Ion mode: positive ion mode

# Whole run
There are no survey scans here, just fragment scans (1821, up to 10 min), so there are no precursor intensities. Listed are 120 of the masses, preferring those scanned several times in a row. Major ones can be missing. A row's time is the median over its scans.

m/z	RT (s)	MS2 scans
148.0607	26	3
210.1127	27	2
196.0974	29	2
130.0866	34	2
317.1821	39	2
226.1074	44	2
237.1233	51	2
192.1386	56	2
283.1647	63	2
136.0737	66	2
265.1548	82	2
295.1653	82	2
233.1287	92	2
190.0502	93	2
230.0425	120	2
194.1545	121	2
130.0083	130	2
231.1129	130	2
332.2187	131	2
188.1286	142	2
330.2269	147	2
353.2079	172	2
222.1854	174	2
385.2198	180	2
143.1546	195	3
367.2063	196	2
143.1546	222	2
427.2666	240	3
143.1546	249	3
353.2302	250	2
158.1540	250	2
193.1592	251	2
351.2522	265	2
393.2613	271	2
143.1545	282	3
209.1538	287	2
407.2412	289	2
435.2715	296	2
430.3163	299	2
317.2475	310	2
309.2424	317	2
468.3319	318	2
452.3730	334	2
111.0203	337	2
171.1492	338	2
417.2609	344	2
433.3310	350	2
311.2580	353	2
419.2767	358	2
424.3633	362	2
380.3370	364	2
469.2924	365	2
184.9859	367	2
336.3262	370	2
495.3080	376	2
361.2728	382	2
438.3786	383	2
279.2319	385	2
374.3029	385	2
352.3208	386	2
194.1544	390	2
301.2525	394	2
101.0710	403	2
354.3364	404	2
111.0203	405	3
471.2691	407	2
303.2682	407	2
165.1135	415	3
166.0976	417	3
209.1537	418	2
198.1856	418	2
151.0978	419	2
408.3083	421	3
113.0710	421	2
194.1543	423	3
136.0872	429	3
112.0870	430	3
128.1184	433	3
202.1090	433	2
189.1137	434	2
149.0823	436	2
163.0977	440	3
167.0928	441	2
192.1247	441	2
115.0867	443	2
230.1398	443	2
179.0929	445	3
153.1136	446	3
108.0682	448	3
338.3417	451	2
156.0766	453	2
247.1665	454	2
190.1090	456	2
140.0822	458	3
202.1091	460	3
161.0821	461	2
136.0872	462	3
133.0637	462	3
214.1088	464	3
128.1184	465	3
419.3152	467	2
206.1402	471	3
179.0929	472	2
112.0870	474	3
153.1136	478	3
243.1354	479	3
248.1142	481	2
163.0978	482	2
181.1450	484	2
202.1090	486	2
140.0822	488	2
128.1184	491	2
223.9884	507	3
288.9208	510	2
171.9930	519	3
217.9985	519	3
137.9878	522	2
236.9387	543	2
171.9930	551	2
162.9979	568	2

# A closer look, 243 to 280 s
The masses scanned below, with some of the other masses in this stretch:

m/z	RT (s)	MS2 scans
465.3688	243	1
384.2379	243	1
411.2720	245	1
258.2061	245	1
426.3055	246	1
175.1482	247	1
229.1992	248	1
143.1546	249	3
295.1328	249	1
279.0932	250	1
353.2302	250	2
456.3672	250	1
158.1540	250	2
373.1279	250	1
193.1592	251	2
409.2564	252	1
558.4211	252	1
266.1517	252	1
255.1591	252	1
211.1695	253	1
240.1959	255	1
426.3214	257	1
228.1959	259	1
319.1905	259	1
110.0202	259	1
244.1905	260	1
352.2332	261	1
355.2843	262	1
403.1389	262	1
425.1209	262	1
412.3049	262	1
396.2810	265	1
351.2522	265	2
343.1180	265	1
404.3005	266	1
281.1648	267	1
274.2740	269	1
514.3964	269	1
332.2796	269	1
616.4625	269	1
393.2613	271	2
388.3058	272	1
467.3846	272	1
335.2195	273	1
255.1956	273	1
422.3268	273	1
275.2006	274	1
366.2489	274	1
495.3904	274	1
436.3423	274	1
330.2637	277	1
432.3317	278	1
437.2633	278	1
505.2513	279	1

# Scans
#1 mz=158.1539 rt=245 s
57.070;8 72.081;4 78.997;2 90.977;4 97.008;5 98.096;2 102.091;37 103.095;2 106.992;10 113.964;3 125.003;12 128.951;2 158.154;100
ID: Composition C9H20NO+; not identified further.
Peaks:
- 57.070 C4H9+
- 72.081 C4H10N+ (loss of C5H10O)
- 98.096 C6H12N+ (loss of C3H8O)
- 102.091 C5H12NO+ (loss of C4H8)
- 158.154 C9H20NO+ precursor

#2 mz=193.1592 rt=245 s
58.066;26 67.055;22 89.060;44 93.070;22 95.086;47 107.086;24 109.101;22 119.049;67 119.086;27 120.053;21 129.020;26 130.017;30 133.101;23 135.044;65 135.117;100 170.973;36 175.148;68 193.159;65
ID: Composition C13H21O+; not identified further.
Peaks:
- 67.055 C5H7+
- 93.070 C7H9+
- 95.086 C7H11+ (loss of C6H10O)
- 107.086 C8H11+ (loss of C5H10O)
- 109.101 C8H13+ (loss of C5H8O)
- 119.086 C9H11+ (loss of C4H10O)
- 133.101 C10H13+ (loss of C3H8O)
- 135.117 C10H15+ (loss of C3H6O)
- 175.148 C13H19+ (loss of H2O)
- 193.159 C13H21O+ precursor
Structure candidates for C13H20O [M+H]+, most likely first:
- Ionone, CC(=O)C=CC1C(C)=CCCC1(C)C (0.25)
- beta-ionone, CC(=O)C=CC1=C(C)CCCC1(C)C (0.19)
- gamma-ionone, C=C1CCCC(C)(C)C1C=CC(C)=O (0.08)
- 3-(4-methylpent-3-enyl)cyclohex-3-ene-1-carbaldehyde, CC(C)=CCCC1=CCCC(C=O)C1 (0.04)
- other (0.44)

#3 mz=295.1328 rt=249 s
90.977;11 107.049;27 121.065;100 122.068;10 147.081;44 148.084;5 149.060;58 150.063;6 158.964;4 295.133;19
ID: Composition C19H19O3+; not identified further.
Peaks:
- 107.049 C7H7O+
- 121.065 C8H9O+
- 147.081 C10H11O+
- 149.060 C9H9O2+
- 295.133 C19H19O3+ precursor

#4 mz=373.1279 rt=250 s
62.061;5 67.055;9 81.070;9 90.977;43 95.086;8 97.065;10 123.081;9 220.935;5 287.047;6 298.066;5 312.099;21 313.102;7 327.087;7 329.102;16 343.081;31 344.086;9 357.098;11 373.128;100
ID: Precursor loses C2H6O to 327.087. Low-mass fragments fit 123.081 C8H11O+, 97.065 C6H9O+, 95.086 C7H11+, 81.070 C6H9+, 67.055 C5H7+, 62.061 C2H8NO+. No confident formula. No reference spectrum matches.

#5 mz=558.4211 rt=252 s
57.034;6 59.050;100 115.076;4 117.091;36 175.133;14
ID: Best structure, with high confidence: PPG (9), CC(O)COC(C)COC(C)COC(C)COC(C)COC(C)COC(C)COC(C)COC(C)CO (C27H56O10, [M+NH4]+).
Peaks:
- 57.034 C3H5O+
- 59.050 C3H7O+
- 115.076 C6H11O2+
- 117.091 C6H13O2+
- 175.133 C9H19O3+
Structure candidates for C27H56O10 [M+NH4]+, most likely first:
- PPG (9), CC(O)COC(C)COC(C)COC(C)COC(C)COC(C)COC(C)COC(C)COC(C)CO (0.97)
- other (0.03)

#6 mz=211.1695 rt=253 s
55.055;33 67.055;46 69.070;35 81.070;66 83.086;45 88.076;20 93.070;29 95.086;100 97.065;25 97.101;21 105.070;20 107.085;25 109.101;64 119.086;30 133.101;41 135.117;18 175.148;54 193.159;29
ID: Likely the lipid FA 13:1;O (C13H24O3, [M+H-H2O]+).
Peaks:
- 55.055 C4H7+
- 67.055 C5H7+
- 69.070 C5H9+
- 81.070 C6H9+
- 83.086 C6H11+
- 93.070 C7H9+
- 95.086 C7H11+
- 97.065 C6H9O+
- 97.101 C7H13+
- 105.070 C8H9+
- 107.085 C8H11+
- 109.101 C8H13+
- 133.101 C10H13+
- 135.117 C10H15+ (loss of C3H8O2)
- 175.148 C13H19+ (loss of 2 H2O)
- 193.159 C13H21O+ (loss of H2O)

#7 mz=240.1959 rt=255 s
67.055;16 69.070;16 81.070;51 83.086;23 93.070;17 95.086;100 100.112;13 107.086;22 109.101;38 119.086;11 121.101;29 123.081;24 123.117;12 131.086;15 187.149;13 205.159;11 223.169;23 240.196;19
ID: Composition C14H26NO2+; not identified further.
Peaks:
- 67.055 C5H7+
- 69.070 C5H9+
- 81.070 C6H9+
- 83.086 C6H11+
- 93.070 C7H9+
- 95.086 C7H11+
- 107.086 C8H11+
- 109.101 C8H13+
- 119.086 C9H11+
- 121.101 C9H13+
- 123.081 C8H11O+
- 123.117 C9H15+
- 131.086 C10H11+
- 187.149 C14H19+ (loss of 2 H2O + NH3)
- 205.159 C14H21O+ (loss of H2O + NH3)
- 223.169 C14H23O2+ (loss of NH3)
- 240.196 C14H26NO2+ precursor

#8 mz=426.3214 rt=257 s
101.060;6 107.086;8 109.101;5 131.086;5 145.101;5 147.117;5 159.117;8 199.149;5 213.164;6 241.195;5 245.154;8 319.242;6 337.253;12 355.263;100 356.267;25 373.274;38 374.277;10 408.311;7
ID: [M+NH4]+ of C24H40O5. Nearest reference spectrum cholic acid, CC(CCC(=O)O)C1CCC2C3C(O)CC4CC(O)CCC4(C)C3CC(O)C12C; the fit is partial, so an isomer is as likely.
Peaks:
- 101.060 C5H9O2+
- 107.086 C8H11+
- 131.086 C10H11+
- 145.101 C11H13+
- 147.117 C11H15+
- 159.117 C12H15+
- 199.149 C15H19+
- 213.164 C16H21+
- 337.253 C24H33O+
- 355.263 C24H35O2+
- 373.274 C24H37O3+ (loss of 2 H2O + NH3)

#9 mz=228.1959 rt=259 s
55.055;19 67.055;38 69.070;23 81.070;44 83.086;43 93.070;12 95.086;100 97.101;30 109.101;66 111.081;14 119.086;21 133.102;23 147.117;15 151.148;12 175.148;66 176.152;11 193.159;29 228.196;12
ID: Composition C13H26NO2+; not identified further.
Peaks:
- 55.055 C4H7+
- 67.055 C5H7+
- 69.070 C5H9+
- 81.070 C6H9+
- 83.086 C6H11+
- 93.070 C7H9+
- 95.086 C7H11+
- 97.101 C7H13+
- 109.101 C8H13+
- 111.081 C7H11O+
- 119.086 C9H11+
- 133.102 C10H13+
- 147.117 C11H15+
- 151.148 C11H19+ (loss of C2H7NO2)
- 175.148 C13H19+ (loss of 2 H2O + NH3)
- 193.159 C13H21O+ (loss of H2O + NH3)
- 228.196 C13H26NO2+ precursor

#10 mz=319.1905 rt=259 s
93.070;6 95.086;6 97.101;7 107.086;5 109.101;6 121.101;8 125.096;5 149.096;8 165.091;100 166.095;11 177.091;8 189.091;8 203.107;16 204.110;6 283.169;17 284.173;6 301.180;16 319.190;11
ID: Composition C19H27O4+; not identified further.
Peaks:
- 93.070 C7H9+
- 95.086 C7H11+
- 97.101 C7H13+
- 107.086 C8H11+
- 109.101 C8H13+
- 121.101 C9H13+
- 125.096 C8H13O+
- 149.096 C10H13O+
- 165.091 C10H13O2+
- 177.091 C11H13O2+
- 189.091 C12H13O2+
- 203.107 C13H15O2+
- 283.169 C19H23O2+ (loss of 2 H2O)
- 301.180 C19H25O3+ (loss of H2O)
- 319.190 C19H27O4+ precursor

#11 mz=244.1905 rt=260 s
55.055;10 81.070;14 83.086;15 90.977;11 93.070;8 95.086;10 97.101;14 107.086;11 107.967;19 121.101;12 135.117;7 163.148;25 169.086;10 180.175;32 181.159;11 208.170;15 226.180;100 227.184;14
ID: Likely formula C13H25NO3 ([M+H]+, ion C13H26NO3+). Likely class: Fatty Acyls.
Peaks:
- 55.055 C4H7+
- 81.070 C6H9+
- 83.086 C6H11+
- 93.070 C7H9+
- 95.086 C7H11+
- 97.101 C7H13+
- 107.086 C8H11+
- 121.101 C9H13+
- 135.117 C10H15+
- 163.148 C12H19+
- 180.175 C12H22N+ (loss of CH2O2 + H2O)
- 181.159 C12H21O+ (loss of CH5NO2)
- 208.170 C13H22NO+ (loss of 2 H2O)
- 226.180 C13H24NO2+ (loss of H2O)
Structure candidates for C13H25NO3 [M+H]+, most likely first:
- 13-amino-13-oxotridecanoic acid, NC(=O)CCCCCCCCCCCC(=O)O (in silico) (0.21)
- other (0.79)

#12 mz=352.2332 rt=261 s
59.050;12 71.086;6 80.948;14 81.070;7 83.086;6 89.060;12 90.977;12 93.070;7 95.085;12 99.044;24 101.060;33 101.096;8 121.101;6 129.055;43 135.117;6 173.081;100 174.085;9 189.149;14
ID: Likely formula C16H30O7 ([M+NH4]+, ion C16H34NO7+).
Peaks:
- 59.050 C3H7O+
- 71.086 C5H11+
- 81.070 C6H9+
- 83.086 C6H11+
- 89.060 C4H9O2+
- 93.070 C7H9+
- 95.085 C7H11+
- 99.044 C5H7O2+
- 101.060 C5H9O2+
- 101.096 C6H13O+
- 121.101 C9H13+
- 129.055 C6H9O3+
- 135.117 C10H15+
- 173.081 C8H13O4+
- 189.149 C10H21O3+
Structure candidates for C16H30O7 [M+NH4]+, most likely first:
- CCCCOCCOCCOCCOC(=O)CCCC(=O)OC (in silico) (0.18)
- other (0.82)

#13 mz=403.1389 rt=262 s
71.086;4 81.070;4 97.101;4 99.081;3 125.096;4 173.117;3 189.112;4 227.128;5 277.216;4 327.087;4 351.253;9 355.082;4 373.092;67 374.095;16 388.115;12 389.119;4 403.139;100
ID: Likely formula C21H22O8 ([M+H]+, ion C21H23O8+).
Peaks:
- 71.086 C5H11+
- 81.070 C6H9+
- 97.101 C7H13+
- 99.081 C6H11O+
- 125.096 C8H13O+
- 173.117 C9H17O3+
- 189.112 C9H17O4+
- 327.087 C18H15O6+ (loss of C3H8O2)
- 355.082 C19H15O7+
- 373.092 C19H17O8+ (loss of C2H6)
- 388.115 C20H20O8+•
- 403.139 C21H23O8+ precursor
Structure candidates for C21H22O8 [M+H]+, most likely first:
- COc1ccc(OC)c(-c2cc(=O)c3c(OC)c(OC)c(OC)c(OC)c3o2)c1 (0.19)
- Nobiletin, COc1ccc(-c2cc(=O)c3c(OC)c(OC)c(OC)c(OC)c3o2)cc1OC (0.10)
- 3-Methoxytangeretin, COc1ccc(-c2oc3c(OC)c(OC)c(OC)c(OC)c3c(=O)c2OC)cc1 (0.08)
- Hexamethylquercetagetin, COc1ccc(-c2oc3cc(OC)c(OC)c(OC)c3c(=O)c2OC)cc1OC (0.08)
- 2-(2,6-dimethoxyphenyl)-5,6,7,8-tetramethoxychromen-4-one, COc1cccc(OC)c1-c1cc(=O)c2c(OC)c(OC)c(OC)c(OC)c2o1 (0.04)
- other (0.51)

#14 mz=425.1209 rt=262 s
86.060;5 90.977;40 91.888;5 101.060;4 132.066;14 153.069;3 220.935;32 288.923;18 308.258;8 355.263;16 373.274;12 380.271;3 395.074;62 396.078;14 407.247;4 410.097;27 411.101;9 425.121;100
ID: Elutes with scan 13, and together they fit one molecule, C21H22O8, as [M+H]+ there and [M+Na]+ here. The ion is then C21H22NaO8+.

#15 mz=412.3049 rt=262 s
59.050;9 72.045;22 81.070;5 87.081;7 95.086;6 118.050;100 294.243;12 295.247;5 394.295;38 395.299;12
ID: Likely formula C23H41NO5 ([M+H]+, ion C23H42NO5+).
Peaks:
- 59.050 C3H7O+
- 72.045 C3H6NO+
- 81.070 C6H9+
- 87.081 C5H11O+
- 95.086 C7H11+
- 118.050 C4H8NO3+
- 294.243 C18H32NO2+
- 394.295 C23H40NO4+ (loss of H2O)

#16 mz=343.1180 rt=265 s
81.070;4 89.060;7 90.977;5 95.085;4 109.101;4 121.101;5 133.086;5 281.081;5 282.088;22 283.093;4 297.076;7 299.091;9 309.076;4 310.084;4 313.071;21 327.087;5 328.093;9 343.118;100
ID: Likely formula C19H18O6 ([M+H]+, ion C19H19O6+).
Peaks:
- 81.070 C6H9+
- 89.060 C4H9O2+
- 95.085 C7H11+
- 109.101 C8H13+
- 121.101 C9H13+
- 281.081 C17H13O4+ (loss of C2H6O2)
- 282.088 C17H14O4+•
- 297.076 C17H13O5+ (loss of C2H6O)
- 299.091 C17H15O5+ (loss of C2H4O)
- 309.076 C18H13O5+
- 310.084 C18H14O5+•
- 313.071 C17H13O6+ (loss of C2H6)
- 327.087 C18H15O6+ (loss of CH4)
- 343.118 C19H19O6+ precursor
Structure candidates for C19H18O6 [M+H]+, most likely first:
- Scutellarein tetramethyl ether, COc1ccc(-c2cc(=O)c3c(OC)c(OC)c(OC)cc3o2)cc1 (0.25)
- zapotin, COc1cccc(OC)c1-c1cc(=O)c2c(OC)c(OC)ccc2o1 (0.10)
- 7,3',4',5'-tetramethoxyflavone, COc1ccc2c(=O)cc(-c3cc(OC)c(OC)c(OC)c3)oc2c1 (0.04)
- 7-hydroxy-5-methyl-2-(3,4,5-trimethoxyphenyl)chromen-4-one, COc1cc(-c2cc(=O)c3c(C)cc(O)cc3o2)cc(OC)c1OC (0.03)
- other (0.58)

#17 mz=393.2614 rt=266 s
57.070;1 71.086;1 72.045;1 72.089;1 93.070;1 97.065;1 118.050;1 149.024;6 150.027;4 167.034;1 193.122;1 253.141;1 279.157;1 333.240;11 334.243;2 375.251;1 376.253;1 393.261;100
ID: Likely formula C21H38O5 ([M+Na]+, ion C21H38NaO5+).
Peaks:
- 57.070 C4H9+
- 71.086 C5H11+
- 93.070 C7H9+
- 97.065 C6H9O+
- 193.122 C12H17O2+
- 253.141 C12H22NaO4+
- 279.157 C14H24NaO4+
- 333.240 C19H34NaO3+ (loss of C2H4O2)
- 375.251 C21H36NaO4+ (loss of H2O)
- 393.261 C21H38NaO5+ precursor
Structure candidates for C21H38O5 [M+Na]+, most likely first:
- 1,4r-diacetoxy-2r-hydroxy-n-heptadeca-16-ene, C=CCCCCCCCCCCCC(CC(O)COC(C)=O)OC(C)=O (0.05)
- [(2R,4R)-2-acetyloxy-1-hydroxyheptadec-16-en-4-yl] acetate, C=CCCCCCCCCCCCC(CC(CO)OC(C)=O)OC(C)=O (0.03)
- other (0.92)

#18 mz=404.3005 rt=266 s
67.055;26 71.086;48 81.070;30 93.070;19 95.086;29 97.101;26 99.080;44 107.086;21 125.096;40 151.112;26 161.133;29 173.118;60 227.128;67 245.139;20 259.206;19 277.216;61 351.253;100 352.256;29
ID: Likely formula C21H38O6 ([M+NH4]+, ion C21H42NO6+).
Peaks:
- 67.055 C5H7+
- 71.086 C5H11+
- 81.070 C6H9+
- 93.070 C7H9+
- 95.086 C7H11+
- 97.101 C7H13+
- 99.080 C6H11O+
- 107.086 C8H11+
- 125.096 C8H13O+
- 151.112 C10H15O+
- 161.133 C12H17+
- 173.118 C9H17O3+
- 245.139 C12H21O5+
- 259.206 C18H27O+
- 277.216 C18H29O2+
- 351.253 C21H35O4+ (loss of 2 H2O + NH3)

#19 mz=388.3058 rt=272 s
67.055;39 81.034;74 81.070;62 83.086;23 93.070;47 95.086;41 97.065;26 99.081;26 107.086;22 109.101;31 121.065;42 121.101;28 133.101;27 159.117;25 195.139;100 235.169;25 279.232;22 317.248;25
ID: Appears at about the same time as scan 17, and the two masses fit one molecule, C21H38O5, as [M+Na]+ there and [M+NH4]+ here. So this ion is probably C21H42NO5+.
Peaks:
- 67.055 C5H7+
- 81.034 C5H5O+
- 81.070 C6H9+
- 83.086 C6H11+
- 93.070 C7H9+
- 95.086 C7H11+
- 97.065 C6H9O+
- 99.081 C6H11O+
- 107.086 C8H11+
- 109.101 C8H13+
- 121.065 C8H9O+
- 121.101 C9H13+
- 133.101 C10H13+
- 159.117 C12H15+
- 195.139 C12H19O2+
- 279.232 C18H31O2+
- 317.248 C21H33O2+

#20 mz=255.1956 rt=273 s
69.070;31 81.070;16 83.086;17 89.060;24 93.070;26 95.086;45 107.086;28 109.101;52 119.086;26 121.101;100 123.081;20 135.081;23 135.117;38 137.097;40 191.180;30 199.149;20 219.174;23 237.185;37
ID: Composition C15H27O3+; not identified further.
Peaks:
- 69.070 C5H9+
- 81.070 C6H9+
- 83.086 C6H11+
- 93.070 C7H9+
- 95.086 C7H11+
- 107.086 C8H11+
- 109.101 C8H13+
- 119.086 C9H11+
- 121.101 C9H13+
- 123.081 C8H11O+
- 135.081 C9H11O+
- 135.117 C10H15+
- 137.097 C9H13O+
- 191.180 C14H23+ (loss of CH2O2 + H2O)
- 219.174 C15H23O+ (loss of 2 H2O)
- 237.185 C15H25O2+ (loss of H2O)

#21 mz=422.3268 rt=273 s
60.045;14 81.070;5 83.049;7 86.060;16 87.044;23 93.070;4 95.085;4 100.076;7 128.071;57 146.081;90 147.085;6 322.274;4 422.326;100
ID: Tentative composition C25H44NO4+.
Peaks:
- 60.045 C2H6NO+
- 81.070 C6H9+
- 83.049 C5H7O+
- 86.060 C4H8NO+
- 87.044 C4H7O2+
- 93.070 C7H9+
- 95.085 C7H11+
- 100.076 C5H10NO+
- 128.071 C6H10NO2+
- 146.081 C6H12NO3+
- 322.274 C20H36NO2+
- 422.326 C25H44NO4+ precursor

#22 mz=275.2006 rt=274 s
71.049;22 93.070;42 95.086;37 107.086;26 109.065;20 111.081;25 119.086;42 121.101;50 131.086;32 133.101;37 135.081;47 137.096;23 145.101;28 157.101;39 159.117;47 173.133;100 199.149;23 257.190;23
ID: Composition C18H27O2+; not identified further.
Peaks:
- 71.049 C4H7O+
- 93.070 C7H9+
- 95.086 C7H11+
- 107.086 C8H11+
- 109.065 C7H9O+
- 111.081 C7H11O+
- 119.086 C9H11+
- 121.101 C9H13+
- 131.086 C10H11+
- 133.101 C10H13+
- 135.081 C9H11O+
- 137.096 C9H13O+
- 145.101 C11H13+
- 157.101 C12H13+
- 159.117 C12H15+
- 173.133 C13H17+
- 199.149 C15H19+ (loss of C3H8O2)
- 257.190 C18H25O+ (loss of H2O)

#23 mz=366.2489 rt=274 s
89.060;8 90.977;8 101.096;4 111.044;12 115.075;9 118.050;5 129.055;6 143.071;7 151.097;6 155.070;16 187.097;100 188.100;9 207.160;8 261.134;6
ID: Likely formula C17H32O7 ([M+NH4]+, ion C17H36NO7+).
Peaks:
- 89.060 C4H9O2+
- 101.096 C6H13O+
- 111.044 C6H7O2+
- 115.075 C6H11O2+
- 129.055 C6H9O3+
- 143.071 C7H11O3+
- 151.097 C6H15O4+
- 155.070 C8H11O3+
- 187.097 C9H15O4+
- 207.160 C10H23O4+
Structure candidates for C17H32O7 [M+NH4]+, most likely first:
- CCCCOCCOCCOCCOC(=O)CCCCC(=O)OC (in silico) (0.15)
- other (0.85)

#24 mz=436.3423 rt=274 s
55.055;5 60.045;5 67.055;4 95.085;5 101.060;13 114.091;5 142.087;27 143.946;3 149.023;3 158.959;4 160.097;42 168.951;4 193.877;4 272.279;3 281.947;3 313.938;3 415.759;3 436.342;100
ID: Composition C26H46NO4+; not identified further.
Peaks:
- 55.055 C4H7+
- 60.045 C2H6NO+
- 67.055 C5H7+
- 95.085 C7H11+
- 101.060 C5H9O2+
- 114.091 C6H12NO+
- 142.087 C7H12NO2+
- 149.023 C8H5O3+
- 160.097 C7H14NO3+
- 436.342 C26H46NO4+ precursor

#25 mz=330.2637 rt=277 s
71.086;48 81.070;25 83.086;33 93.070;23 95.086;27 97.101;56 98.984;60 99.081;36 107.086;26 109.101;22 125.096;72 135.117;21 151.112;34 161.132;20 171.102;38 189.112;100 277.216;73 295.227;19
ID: Likely formula C18H32O4 ([M+NH4]+, ion C18H36NO4+).
Peaks:
- 71.086 C5H11+
- 81.070 C6H9+
- 83.086 C6H11+
- 93.070 C7H9+
- 95.086 C7H11+
- 97.101 C7H13+
- 99.081 C6H11O+
- 107.086 C8H11+
- 109.101 C8H13+
- 125.096 C8H13O+
- 135.117 C10H15+
- 151.112 C10H15O+
- 161.132 C12H17+
- 171.102 C9H15O3+
- 189.112 C9H17O4+
- 277.216 C18H29O2+ (loss of 2 H2O + NH3)
- 295.227 C18H31O3+ (loss of H2O + NH3)

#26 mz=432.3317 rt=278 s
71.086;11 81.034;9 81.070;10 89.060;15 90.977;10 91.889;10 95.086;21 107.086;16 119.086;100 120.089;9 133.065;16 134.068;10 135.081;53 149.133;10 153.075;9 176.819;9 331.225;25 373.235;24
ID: Tentative composition C23H46NO6+. This ion alone may not settle the call.
Peaks:
- 71.086 C5H11+
- 81.034 C5H5O+
- 81.070 C6H9+
- 95.086 C7H11+
- 107.086 C8H11+
- 119.086 C9H11+
- 133.065 C9H9O+
- 135.081 C9H11O+
- 149.133 C11H17+

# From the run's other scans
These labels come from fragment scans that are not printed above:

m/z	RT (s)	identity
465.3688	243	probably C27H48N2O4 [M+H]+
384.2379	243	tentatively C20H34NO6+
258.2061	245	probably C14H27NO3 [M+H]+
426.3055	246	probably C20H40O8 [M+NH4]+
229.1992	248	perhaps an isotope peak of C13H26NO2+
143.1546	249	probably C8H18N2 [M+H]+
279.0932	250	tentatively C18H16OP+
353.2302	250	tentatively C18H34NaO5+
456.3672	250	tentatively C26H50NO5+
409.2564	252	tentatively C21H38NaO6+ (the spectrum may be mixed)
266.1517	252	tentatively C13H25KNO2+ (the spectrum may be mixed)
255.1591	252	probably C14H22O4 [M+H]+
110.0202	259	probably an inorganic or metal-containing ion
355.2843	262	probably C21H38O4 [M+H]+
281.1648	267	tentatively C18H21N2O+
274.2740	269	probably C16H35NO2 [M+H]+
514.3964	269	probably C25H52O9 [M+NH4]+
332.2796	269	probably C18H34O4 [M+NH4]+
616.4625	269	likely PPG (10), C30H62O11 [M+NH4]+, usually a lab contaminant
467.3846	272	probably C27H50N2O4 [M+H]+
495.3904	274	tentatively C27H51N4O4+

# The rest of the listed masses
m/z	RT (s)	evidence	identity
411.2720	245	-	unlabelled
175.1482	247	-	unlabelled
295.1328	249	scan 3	C19H19O3+
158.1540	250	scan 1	C9H20NO+
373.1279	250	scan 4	unlabelled
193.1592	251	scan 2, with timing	probably [M+H-2H2O]+ of the molecule that gives 211.1695 (likely FA 13:1;O)
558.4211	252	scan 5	PPG (9), C27H56O10 [M+NH4]+, usually a lab contaminant
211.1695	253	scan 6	likely FA 13:1;O, C13H24O3 [M+H-H2O]+
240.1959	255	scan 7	C14H26NO2+
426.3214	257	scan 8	tentatively cholic acid or an isomer, C24H40O5 [M+NH4]+
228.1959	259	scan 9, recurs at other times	C13H26NO2+ (perhaps background, or a peak's tail)
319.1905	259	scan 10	C19H27O4+
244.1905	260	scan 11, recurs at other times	probably C13H25NO3 [M+H]+ (perhaps background, or a peak's tail)
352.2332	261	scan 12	probably C16H30O7 [M+NH4]+
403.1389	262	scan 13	probably C21H22O8 [M+H]+
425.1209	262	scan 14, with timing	probably [M+Na]+ of the molecule that gives 403.1389 (C21H22O8)
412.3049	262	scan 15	probably C23H41NO5 [M+H]+
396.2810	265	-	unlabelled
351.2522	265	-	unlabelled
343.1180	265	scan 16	probably C19H18O6 [M+H]+
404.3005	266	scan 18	probably C21H38O6 [M+NH4]+
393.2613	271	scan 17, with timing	probably [M+Na]+ of the molecule that gives 388.3058 (C21H38O5)
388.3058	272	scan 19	probably C21H38O5 [M+NH4]+
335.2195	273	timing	probably [M+Na]+ of the molecule that gives 330.2637 (C18H32O4)
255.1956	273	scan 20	C15H27O3+
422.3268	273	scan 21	tentatively C25H44NO4+
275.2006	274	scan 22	C18H27O2+
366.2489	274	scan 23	probably C17H32O7 [M+NH4]+
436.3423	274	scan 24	C26H46NO4+
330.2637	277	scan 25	probably C18H32O4 [M+NH4]+
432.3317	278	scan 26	tentatively C23H46NO6+
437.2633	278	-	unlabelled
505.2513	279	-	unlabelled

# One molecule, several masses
- At 253 s, 2 masses probably come from one molecule, likely FA 13:1;O (C13H24O3): 211.1695 [M+H-H2O]+ and 193.1592 [M+H-2H2O]+.
- At 262 s, 2 masses probably come from one molecule, C21H22O8: 403.1389 [M+H]+ and 425.1209 [M+Na]+.
- At 272 s, 2 masses probably come from one molecule, C21H38O5: 388.3058 [M+NH4]+ and 393.2613 [M+Na]+.
- At 277 s, 2 masses probably come from one molecule, C18H32O4: 330.2637 [M+NH4]+ and 335.2195 [M+Na]+.